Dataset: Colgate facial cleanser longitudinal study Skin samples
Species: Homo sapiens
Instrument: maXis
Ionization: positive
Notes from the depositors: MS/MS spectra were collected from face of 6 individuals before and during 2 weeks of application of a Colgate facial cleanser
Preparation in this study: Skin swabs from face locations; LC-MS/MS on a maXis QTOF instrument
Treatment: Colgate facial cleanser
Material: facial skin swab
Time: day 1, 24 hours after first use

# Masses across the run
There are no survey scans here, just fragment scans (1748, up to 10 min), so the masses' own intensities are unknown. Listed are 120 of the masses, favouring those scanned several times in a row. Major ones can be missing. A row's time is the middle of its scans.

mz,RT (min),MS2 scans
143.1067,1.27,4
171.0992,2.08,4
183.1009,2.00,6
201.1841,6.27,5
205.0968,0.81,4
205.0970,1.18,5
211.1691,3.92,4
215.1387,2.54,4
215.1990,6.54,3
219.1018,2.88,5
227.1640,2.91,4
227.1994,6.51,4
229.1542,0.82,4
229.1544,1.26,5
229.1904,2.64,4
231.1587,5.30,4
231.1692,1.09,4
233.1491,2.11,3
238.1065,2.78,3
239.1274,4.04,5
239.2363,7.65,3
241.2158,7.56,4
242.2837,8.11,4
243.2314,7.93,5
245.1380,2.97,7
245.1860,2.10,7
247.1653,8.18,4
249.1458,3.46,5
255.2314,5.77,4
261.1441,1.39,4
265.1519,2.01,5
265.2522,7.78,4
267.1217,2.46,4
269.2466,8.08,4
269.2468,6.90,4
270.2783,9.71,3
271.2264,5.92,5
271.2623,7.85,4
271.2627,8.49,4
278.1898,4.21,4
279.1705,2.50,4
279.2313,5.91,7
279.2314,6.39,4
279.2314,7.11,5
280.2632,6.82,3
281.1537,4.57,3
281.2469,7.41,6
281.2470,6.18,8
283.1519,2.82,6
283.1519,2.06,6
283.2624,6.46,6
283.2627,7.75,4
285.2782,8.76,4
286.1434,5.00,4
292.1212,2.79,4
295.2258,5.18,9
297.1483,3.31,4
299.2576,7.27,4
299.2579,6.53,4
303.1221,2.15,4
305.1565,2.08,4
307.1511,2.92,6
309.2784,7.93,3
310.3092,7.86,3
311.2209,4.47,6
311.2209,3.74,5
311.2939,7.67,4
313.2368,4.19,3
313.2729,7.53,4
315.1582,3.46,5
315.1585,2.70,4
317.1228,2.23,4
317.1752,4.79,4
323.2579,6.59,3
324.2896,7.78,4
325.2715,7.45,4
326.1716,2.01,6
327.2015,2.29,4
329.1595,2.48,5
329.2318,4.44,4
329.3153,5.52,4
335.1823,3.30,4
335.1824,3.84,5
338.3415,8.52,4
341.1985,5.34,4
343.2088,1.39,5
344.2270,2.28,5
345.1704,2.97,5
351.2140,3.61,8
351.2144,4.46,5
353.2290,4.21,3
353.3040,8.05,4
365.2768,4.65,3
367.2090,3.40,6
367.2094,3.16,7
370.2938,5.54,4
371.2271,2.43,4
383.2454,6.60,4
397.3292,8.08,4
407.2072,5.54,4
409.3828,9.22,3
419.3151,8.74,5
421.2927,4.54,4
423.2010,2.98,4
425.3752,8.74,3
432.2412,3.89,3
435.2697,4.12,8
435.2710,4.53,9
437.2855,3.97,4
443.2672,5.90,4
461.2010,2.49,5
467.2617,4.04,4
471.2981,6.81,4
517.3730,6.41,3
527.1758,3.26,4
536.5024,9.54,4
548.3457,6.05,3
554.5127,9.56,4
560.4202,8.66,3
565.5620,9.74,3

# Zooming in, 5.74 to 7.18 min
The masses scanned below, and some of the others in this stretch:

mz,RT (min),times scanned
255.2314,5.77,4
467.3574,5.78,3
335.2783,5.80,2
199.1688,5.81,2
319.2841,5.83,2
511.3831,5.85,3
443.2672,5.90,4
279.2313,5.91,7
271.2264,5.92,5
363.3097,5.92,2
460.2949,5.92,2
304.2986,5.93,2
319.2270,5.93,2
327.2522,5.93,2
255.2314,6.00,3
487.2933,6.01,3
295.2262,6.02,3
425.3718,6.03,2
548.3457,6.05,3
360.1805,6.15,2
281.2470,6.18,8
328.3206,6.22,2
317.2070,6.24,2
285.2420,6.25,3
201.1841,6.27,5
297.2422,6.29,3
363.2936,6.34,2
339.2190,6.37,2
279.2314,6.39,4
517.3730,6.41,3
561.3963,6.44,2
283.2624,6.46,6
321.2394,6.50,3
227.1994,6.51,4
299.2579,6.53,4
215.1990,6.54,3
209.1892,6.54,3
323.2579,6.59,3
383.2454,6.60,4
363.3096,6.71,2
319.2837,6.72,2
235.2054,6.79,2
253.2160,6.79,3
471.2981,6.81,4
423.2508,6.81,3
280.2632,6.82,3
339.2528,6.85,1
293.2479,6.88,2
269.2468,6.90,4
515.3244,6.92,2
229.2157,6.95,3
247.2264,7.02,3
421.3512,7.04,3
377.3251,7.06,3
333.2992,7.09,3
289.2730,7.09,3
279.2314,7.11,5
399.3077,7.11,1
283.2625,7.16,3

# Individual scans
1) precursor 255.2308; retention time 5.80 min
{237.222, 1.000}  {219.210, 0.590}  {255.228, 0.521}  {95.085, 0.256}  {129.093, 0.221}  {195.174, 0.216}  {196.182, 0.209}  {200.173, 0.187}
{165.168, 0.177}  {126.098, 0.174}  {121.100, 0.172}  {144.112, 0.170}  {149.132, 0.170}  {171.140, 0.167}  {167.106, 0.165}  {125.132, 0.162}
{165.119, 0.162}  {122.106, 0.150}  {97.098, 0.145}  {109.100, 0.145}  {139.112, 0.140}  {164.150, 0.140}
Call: Mass differences fit H2O to 237.222, 2 H2O to 219.210. Formula candidates: C16H31O2+ 0.91. Under C16H31O2+: assigned product ions: 237.222 C16H29O+, 219.210 C16H27+, 195.174 C13H23O+, 139.112 C9H15O+, 125.132 C9H17+, 121.100 C9H13+, 109.100 C8H13+, 95.085 C7H11+.

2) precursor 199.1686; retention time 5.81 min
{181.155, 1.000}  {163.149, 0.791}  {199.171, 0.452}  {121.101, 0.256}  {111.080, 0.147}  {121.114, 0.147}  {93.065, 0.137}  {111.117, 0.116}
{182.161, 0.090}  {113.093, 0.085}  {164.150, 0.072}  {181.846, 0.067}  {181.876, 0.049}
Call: The ion is C12H23O2+. (p = 0.98). Class: Lactones. This scan alone may not settle the call.
Annotated peaks: 199.171 precursor | 163.149 C12H19+ (2 H2O lost) | 121.101 C9H13+ | 111.117 C8H15+ (C4H8O2 lost) | 111.080 C7H11O+ (C5H12O lost)

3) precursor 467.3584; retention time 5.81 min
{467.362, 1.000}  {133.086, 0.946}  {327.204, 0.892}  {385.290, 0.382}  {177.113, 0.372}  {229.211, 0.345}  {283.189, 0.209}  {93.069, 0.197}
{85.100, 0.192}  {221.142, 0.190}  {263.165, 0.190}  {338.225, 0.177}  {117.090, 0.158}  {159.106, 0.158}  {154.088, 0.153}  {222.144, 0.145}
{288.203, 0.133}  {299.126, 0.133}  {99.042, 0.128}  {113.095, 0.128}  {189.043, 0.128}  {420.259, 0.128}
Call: Small ions: 93.069 C7H9+, 85.100 C6H13+.

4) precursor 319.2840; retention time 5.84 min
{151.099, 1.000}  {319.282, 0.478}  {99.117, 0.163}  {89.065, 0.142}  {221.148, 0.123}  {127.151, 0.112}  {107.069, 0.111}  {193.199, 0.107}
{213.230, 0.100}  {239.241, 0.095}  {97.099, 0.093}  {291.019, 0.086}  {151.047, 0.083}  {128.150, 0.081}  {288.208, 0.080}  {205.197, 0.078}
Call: Tentative composition C18H39O4+. Some main peaks are unassigned, so the spectrum may be mixed.

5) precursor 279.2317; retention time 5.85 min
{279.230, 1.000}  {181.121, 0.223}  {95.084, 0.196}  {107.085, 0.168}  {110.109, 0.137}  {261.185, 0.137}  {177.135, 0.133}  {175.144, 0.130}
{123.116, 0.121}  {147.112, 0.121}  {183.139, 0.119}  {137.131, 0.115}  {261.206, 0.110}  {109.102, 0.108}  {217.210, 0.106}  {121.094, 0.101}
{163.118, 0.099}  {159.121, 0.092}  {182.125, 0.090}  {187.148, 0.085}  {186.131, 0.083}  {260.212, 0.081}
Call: The ion is C18H31O2+.

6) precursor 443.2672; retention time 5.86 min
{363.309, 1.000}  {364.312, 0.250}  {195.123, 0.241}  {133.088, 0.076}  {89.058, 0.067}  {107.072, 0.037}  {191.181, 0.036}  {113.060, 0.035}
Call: [M+H]+ of C20H42O8S; a weak lead is CCCCCCCCCCCCOCCOCCOCCOCCOS(=O)(=O)O or something close to it. This scan alone may not settle the call. (p = 0.53).
Annotated peaks: 363.309 C20H43O5+ (SO3 lost) | 195.123 C8H19O5+

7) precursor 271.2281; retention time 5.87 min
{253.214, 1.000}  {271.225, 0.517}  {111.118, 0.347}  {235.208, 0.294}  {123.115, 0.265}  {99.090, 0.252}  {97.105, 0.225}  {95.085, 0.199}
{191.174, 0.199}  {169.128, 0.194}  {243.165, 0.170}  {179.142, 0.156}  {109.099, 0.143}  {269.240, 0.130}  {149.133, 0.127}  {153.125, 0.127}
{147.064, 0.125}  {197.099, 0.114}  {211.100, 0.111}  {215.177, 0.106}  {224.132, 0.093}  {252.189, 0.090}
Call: The ion is C16H31O3+. This scan alone may not settle the call.

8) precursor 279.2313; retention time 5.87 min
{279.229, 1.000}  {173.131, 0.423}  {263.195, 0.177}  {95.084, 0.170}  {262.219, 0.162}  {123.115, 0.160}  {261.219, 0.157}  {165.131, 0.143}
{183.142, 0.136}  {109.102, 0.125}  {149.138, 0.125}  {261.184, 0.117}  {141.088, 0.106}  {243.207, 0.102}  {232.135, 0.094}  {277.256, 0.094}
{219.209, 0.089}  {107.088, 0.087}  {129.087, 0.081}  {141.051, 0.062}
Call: C18H31O2+; most likely C18H30O2 as [M+H]+. No structure assigned.

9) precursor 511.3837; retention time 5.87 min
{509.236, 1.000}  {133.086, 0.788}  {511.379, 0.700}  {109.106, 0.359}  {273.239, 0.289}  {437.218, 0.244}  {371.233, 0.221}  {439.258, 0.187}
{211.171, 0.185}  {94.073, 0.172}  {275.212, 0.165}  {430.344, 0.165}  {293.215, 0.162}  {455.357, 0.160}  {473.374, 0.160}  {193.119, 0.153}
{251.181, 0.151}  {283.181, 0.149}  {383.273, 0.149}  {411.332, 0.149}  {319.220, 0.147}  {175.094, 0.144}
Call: Tentative composition C26H55O9+. This scan alone may not settle the call. Some main peaks are unassigned, so the spectrum may be mixed.

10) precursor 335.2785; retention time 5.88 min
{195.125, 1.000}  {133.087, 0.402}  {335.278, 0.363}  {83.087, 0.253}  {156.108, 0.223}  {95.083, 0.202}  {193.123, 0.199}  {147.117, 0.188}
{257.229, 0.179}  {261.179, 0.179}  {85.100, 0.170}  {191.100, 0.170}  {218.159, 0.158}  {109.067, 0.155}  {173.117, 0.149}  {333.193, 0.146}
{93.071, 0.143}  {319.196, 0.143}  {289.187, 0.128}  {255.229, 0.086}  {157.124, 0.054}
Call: The ion is C18H39O5+. This scan alone may not settle the call. Some main peaks are unassigned, so the spectrum may be mixed.

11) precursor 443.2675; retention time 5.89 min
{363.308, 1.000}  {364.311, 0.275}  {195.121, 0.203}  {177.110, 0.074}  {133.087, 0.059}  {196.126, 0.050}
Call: Likely CCCCCCCCCCCCOCCOCCOCCOCCOS(=O)(=O)O or a close isomer (C20H42O8S, [M+H]+). (p = 0.74). Class: Organic sulfuric acids and derivatives.
Annotated peaks: 363.308 C20H43O5+ (SO3 lost) | 177.110 C8H17O4+ | 133.087 C6H13O3+

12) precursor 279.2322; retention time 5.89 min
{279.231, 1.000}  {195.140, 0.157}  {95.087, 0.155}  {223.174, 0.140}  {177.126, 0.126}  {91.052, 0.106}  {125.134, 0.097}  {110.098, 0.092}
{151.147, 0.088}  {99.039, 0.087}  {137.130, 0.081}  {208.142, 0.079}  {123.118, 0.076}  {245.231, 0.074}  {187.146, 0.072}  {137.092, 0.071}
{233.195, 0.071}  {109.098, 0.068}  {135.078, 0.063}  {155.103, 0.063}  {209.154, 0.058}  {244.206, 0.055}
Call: Tentative composition C18H31O2+.

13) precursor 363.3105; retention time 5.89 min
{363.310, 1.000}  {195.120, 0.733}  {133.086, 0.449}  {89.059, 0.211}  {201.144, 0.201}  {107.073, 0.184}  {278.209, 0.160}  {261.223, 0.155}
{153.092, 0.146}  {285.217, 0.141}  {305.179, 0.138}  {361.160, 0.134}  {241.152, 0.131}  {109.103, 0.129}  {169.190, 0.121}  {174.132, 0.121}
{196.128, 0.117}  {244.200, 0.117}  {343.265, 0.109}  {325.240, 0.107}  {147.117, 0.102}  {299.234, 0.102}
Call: Tentative composition C20H43O5+.

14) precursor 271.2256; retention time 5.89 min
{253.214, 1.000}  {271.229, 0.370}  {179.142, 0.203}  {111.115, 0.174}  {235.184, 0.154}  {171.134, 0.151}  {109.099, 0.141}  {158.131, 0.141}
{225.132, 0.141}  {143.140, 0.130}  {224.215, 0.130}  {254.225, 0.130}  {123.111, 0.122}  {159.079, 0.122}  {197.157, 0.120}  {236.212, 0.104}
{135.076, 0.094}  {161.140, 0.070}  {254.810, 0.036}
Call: Tentative composition C16H31O3+.

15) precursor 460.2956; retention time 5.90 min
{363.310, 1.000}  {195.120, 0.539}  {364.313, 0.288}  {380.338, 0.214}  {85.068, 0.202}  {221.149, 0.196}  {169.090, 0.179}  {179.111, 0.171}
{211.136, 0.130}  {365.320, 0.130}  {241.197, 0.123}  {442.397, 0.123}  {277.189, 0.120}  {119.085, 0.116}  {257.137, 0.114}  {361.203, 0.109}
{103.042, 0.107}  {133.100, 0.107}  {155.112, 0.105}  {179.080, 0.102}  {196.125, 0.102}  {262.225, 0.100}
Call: Appears at about the same time as scan 11, and the two masses fit one molecule, C20H42O8S, as [M+H]+ there and [M+NH4]+ here. So this ion is probably C20H46NO8S+.
Annotated peaks: 363.310 C20H43O5+ (H3NO3S lost) | 361.203 C18H33O5S+ | 241.197 C15H29S+ | 195.120 C12H19S+ | 179.111 C8H19O2S+ | 133.100 C10H13+ | 119.085 C9H11+
Structure candidates for C20H42O8S [M+NH4]+, most likely first: CCCCCCCCCCCCOCCOCCOCCOCCOS(=O)(=O)O 0.39 | not listed 0.61

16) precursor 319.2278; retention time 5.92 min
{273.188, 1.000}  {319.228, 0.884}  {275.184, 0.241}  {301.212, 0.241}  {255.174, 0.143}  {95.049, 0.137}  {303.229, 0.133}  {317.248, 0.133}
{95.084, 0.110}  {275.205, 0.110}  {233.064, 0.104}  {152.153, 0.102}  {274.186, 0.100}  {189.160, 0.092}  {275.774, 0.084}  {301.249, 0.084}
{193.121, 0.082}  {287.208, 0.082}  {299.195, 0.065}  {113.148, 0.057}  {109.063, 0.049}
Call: Tentative composition C20H31O3+. This scan alone may not settle the call. Some main peaks are unassigned, so the spectrum may be mixed.

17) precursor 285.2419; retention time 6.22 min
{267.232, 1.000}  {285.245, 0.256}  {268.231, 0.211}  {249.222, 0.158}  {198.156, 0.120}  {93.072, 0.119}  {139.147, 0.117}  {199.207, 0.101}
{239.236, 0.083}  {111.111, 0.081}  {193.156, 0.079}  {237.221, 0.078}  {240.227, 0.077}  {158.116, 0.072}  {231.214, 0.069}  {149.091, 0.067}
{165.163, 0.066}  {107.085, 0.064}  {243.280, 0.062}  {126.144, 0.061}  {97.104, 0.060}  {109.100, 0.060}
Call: The ion is C17H33O3+. (p = 0.98).
Annotated peaks: 285.245 precursor | 267.232 C17H31O2+ (H2O lost) | 249.222 C17H29O+ (2 H2O lost) | 239.236 C16H31O+ (CH2O2 lost) | 237.221 C16H29O+ (CH4O2 lost) | 165.163 C12H21+ | 139.147 C10H19+ | 109.100 C8H13+ | 107.085 C8H11+

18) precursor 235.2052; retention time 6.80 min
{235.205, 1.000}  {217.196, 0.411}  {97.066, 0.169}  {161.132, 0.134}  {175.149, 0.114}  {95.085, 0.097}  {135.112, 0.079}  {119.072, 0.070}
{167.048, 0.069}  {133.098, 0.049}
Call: The ion is C16H27O+. (p = 0.98).
Annotated peaks: 235.205 precursor | 217.196 C16H25+ (H2O lost) | 161.132 C12H17+ (C4H10O lost) | 95.085 C7H11+
Structure candidates for C16H26O [M+H]+, most likely first: CCCC1OC2CCCCC2C2=CCCCC21 0.09 | CC(C)C1OC2CCCCC2C2=CCCCC21 0.09 | CC1CC2C3=CCCC(C)(C)C3CCC2(C)O1 0.06 | not listed 0.76

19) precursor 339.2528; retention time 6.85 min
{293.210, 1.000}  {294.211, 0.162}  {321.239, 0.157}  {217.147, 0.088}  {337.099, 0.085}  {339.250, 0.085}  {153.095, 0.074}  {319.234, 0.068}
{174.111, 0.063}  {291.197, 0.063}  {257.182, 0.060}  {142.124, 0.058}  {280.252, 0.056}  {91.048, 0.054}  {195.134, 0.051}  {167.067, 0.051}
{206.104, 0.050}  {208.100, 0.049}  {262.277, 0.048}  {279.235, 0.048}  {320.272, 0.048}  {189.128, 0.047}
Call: The ion is C20H35O4+. (p = 0.99).
Annotated peaks: 339.250 precursor | 293.210 C18H29O3+ (C2H6O lost) | 291.197 C18H27O3+

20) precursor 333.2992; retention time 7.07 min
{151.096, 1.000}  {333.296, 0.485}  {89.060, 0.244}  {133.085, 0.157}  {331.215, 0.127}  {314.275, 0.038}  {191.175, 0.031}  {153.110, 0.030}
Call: C19H41O4+; most likely C19H40O4 as [M+H]+. No structure assigned. This scan alone may not settle the call. (p = 0.90).
Annotated peaks: 333.296 precursor | 151.096 C6H15O4+
Structure candidates for C19H40O4 [M+H]+, most likely first: 2-[2-(2-tridecoxyethoxy)ethoxy]ethanol, CCCCCCCCCCCCCOCCOCCOCCO 0.31 | 2-[2-(2-tridecan-5-yloxyethoxy)ethoxy]ethanol, CCCCCCCCC(CCCC)OCCOCCOCCO 0.04 | 2-[2-(2-tridecan-6-yloxyethoxy)ethoxy]ethanol, CCCCCCCC(CCCCC)OCCOCCOCCO 0.04 | 2-[2-[2-(2-pentyloctoxy)ethoxy]ethoxy]ethanol, CCCCCCC(CCCCC)COCCOCCOCCO 0.03 | 1-[2-[2-(2-hexoxyethoxy)ethoxy]ethoxy]heptane, CCCCCCCOCCOCCOCCOCCCCCC 0.03 | not listed 0.55

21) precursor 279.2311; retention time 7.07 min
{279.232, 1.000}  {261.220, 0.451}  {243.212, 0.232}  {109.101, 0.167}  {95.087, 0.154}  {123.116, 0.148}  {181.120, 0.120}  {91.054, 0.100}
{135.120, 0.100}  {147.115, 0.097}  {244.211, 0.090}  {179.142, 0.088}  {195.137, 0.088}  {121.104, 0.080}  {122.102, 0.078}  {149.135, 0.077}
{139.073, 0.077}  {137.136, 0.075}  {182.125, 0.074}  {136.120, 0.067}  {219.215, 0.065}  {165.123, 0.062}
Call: The ion is C18H31O2+.

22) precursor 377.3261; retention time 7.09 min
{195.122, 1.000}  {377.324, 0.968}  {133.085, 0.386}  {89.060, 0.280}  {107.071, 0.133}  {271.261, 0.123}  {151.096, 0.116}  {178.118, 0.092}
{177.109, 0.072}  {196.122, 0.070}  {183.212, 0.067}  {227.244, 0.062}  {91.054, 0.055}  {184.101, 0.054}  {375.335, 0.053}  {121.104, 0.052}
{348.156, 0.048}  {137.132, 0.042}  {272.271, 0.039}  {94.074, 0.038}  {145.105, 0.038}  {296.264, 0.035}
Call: [M+H]+ of C21H44O5; a weak lead is 2-[2-[2-(2-tridecoxyethoxy)ethoxy]ethoxy]ethanol, CCCCCCCCCCCCCOCCOCCOCCOCCO or something close to it. (p = 0.56). Class: Organooxygen compounds.
Annotated peaks: 377.324 precursor | 271.261 C17H35O2+ | 195.122 C8H19O5+ | 151.096 C6H15O4+ | 137.132 C10H17+ | 91.054 C7H7+

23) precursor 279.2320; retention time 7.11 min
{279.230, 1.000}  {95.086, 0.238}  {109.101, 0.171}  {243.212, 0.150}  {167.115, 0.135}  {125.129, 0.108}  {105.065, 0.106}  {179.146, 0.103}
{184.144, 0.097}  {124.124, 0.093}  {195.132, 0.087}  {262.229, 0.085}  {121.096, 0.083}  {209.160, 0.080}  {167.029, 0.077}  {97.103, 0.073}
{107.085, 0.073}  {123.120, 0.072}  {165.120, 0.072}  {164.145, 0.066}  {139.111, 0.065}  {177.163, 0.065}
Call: The ion is C18H31O2+.

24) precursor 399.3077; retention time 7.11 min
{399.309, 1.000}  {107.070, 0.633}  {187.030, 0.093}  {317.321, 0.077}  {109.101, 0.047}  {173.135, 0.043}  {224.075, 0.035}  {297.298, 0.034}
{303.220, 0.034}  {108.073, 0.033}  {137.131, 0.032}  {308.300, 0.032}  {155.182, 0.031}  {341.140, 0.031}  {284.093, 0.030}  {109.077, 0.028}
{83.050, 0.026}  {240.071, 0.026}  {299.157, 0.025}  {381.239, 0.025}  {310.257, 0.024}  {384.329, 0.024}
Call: Comes out with scan 22, and together they fit one molecule, C21H44O5, as [M+H]+ there and [M+Na]+ here. The ion is then C21H44NaO5+.
Annotated peaks: 399.309 precursor | 109.101 C8H13+ | 107.070 C4H11O3+ | 83.050 C5H7O+

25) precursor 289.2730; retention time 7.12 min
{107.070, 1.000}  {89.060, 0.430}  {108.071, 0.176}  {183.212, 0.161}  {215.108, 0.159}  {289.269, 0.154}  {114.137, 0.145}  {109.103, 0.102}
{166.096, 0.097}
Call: C17H37O3+; most likely C17H36O3 as [M+H]+. No structure assigned. This scan alone may not settle the call. (p = 0.89).
Annotated peaks: 107.070 C4H11O3+
Structure candidates for C17H36O3 [M+H]+, most likely first: 2-(2-tridecoxyethoxy)ethanol, CCCCCCCCCCCCCOCCOCCO 0.10 | not listed 0.90

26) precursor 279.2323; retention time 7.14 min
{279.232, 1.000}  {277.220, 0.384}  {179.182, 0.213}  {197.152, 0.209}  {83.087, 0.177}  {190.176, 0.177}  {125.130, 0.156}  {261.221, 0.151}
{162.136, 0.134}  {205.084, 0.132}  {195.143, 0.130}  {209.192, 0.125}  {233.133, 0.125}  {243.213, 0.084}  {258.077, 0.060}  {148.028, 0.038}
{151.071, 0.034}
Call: The ion is C18H31O2+. This scan alone may not settle the call.

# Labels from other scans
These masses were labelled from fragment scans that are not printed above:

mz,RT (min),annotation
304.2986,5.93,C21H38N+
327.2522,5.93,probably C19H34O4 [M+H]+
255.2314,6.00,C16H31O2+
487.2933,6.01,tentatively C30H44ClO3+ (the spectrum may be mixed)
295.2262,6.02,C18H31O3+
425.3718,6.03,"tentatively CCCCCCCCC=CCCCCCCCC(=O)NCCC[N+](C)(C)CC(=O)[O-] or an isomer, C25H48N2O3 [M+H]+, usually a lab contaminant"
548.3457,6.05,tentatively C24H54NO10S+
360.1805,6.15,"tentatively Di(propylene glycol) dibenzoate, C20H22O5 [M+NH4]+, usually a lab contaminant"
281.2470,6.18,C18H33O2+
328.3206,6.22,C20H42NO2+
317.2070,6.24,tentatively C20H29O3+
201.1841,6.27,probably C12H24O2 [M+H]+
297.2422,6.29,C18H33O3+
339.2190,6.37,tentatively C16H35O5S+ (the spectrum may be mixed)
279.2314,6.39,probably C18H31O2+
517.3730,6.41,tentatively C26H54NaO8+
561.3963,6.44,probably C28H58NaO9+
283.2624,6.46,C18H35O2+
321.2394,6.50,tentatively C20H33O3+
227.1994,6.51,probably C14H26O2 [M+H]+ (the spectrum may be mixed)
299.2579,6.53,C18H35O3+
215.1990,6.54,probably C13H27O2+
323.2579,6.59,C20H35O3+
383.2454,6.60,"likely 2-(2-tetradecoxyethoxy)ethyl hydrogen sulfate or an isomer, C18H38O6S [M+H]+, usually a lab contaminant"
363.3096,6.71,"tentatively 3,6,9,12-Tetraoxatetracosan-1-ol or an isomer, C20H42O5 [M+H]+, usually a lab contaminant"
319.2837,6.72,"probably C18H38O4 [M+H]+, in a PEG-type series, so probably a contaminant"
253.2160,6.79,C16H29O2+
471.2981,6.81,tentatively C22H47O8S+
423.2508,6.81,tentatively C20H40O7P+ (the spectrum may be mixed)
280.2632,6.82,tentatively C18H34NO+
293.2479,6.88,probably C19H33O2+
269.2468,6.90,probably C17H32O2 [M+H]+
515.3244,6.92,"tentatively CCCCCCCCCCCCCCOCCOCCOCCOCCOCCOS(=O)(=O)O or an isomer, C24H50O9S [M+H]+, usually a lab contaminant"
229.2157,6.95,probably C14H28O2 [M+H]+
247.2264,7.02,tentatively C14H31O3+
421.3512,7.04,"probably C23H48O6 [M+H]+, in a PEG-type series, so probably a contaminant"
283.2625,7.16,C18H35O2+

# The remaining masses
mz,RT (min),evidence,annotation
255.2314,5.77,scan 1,no label
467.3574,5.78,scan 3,no label
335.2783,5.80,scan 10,probably C18H39O5+ (the spectrum may be mixed)
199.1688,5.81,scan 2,probably C12H23O2+
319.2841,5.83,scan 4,tentatively C18H39O4+ (the spectrum may be mixed)
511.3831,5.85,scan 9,tentatively C26H55O9+ (the spectrum may be mixed)
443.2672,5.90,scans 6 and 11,"likely CCCCCCCCCCCCOCCOCCOCCOCCOS(=O)(=O)O or an isomer, C20H42O8S [M+H]+, usually a lab contaminant"
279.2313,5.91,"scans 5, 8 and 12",probably C18H30O2 [M+H]+
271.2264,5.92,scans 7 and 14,probably C16H31O3+
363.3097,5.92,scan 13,tentatively C20H43O5+
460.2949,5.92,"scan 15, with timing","probably [M+NH4]+ of the molecule that gives 443.2672 (likely CCCCCCCCCCCCOCCOCCOCCOCCOS(=O)(=O)O or an isomer), usually a lab contaminant"
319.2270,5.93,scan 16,tentatively C20H31O3+ (the spectrum may be mixed)
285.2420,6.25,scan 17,C17H33O3+
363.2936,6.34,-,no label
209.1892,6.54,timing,probably [M+H-H2O]+ of the molecule that gives 227.1994 (C14H26O2)
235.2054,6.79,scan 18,C16H27O+
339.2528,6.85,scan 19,C20H35O4+
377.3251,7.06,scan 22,"tentatively 2-[2-[2-(2-tridecoxyethoxy)ethoxy]ethoxy]ethanol or an isomer, C21H44O5 [M+H]+, usually a lab contaminant"
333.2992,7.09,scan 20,"probably C19H40O4 [M+H]+, in a PEG-type series, so probably a contaminant"
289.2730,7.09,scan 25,"probably C17H36O3 [M+H]+, in a PEG-type series, so probably a contaminant"
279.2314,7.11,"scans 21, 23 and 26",probably C18H31O2+
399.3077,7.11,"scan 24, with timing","probably [M+Na]+ of the molecule that gives 377.3251 (C21H44O5), usually a lab contaminant"

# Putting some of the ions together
- At 5.90 min, 2 masses probably come from one molecule, likely CCCCCCCCCCCCOCCOCCOCCOCCOS(=O)(=O)O or an isomer (C20H42O8S), usually a lab contaminant: 443.2672 [M+H]+ and 460.2949 [M+NH4]+.
- At 6.51 min, 2 masses probably come from one molecule, C14H26O2: 227.1994 [M+H]+ and 209.1892 [M+H-H2O]+.
- At 7.06 min, 2 masses probably come from one molecule, tentatively 2-[2-[2-(2-tridecoxyethoxy)ethoxy]ethoxy]ethanol or an isomer (C21H44O5), usually a lab contaminant: 377.3251 [M+H]+ and 399.3077 [M+Na]+.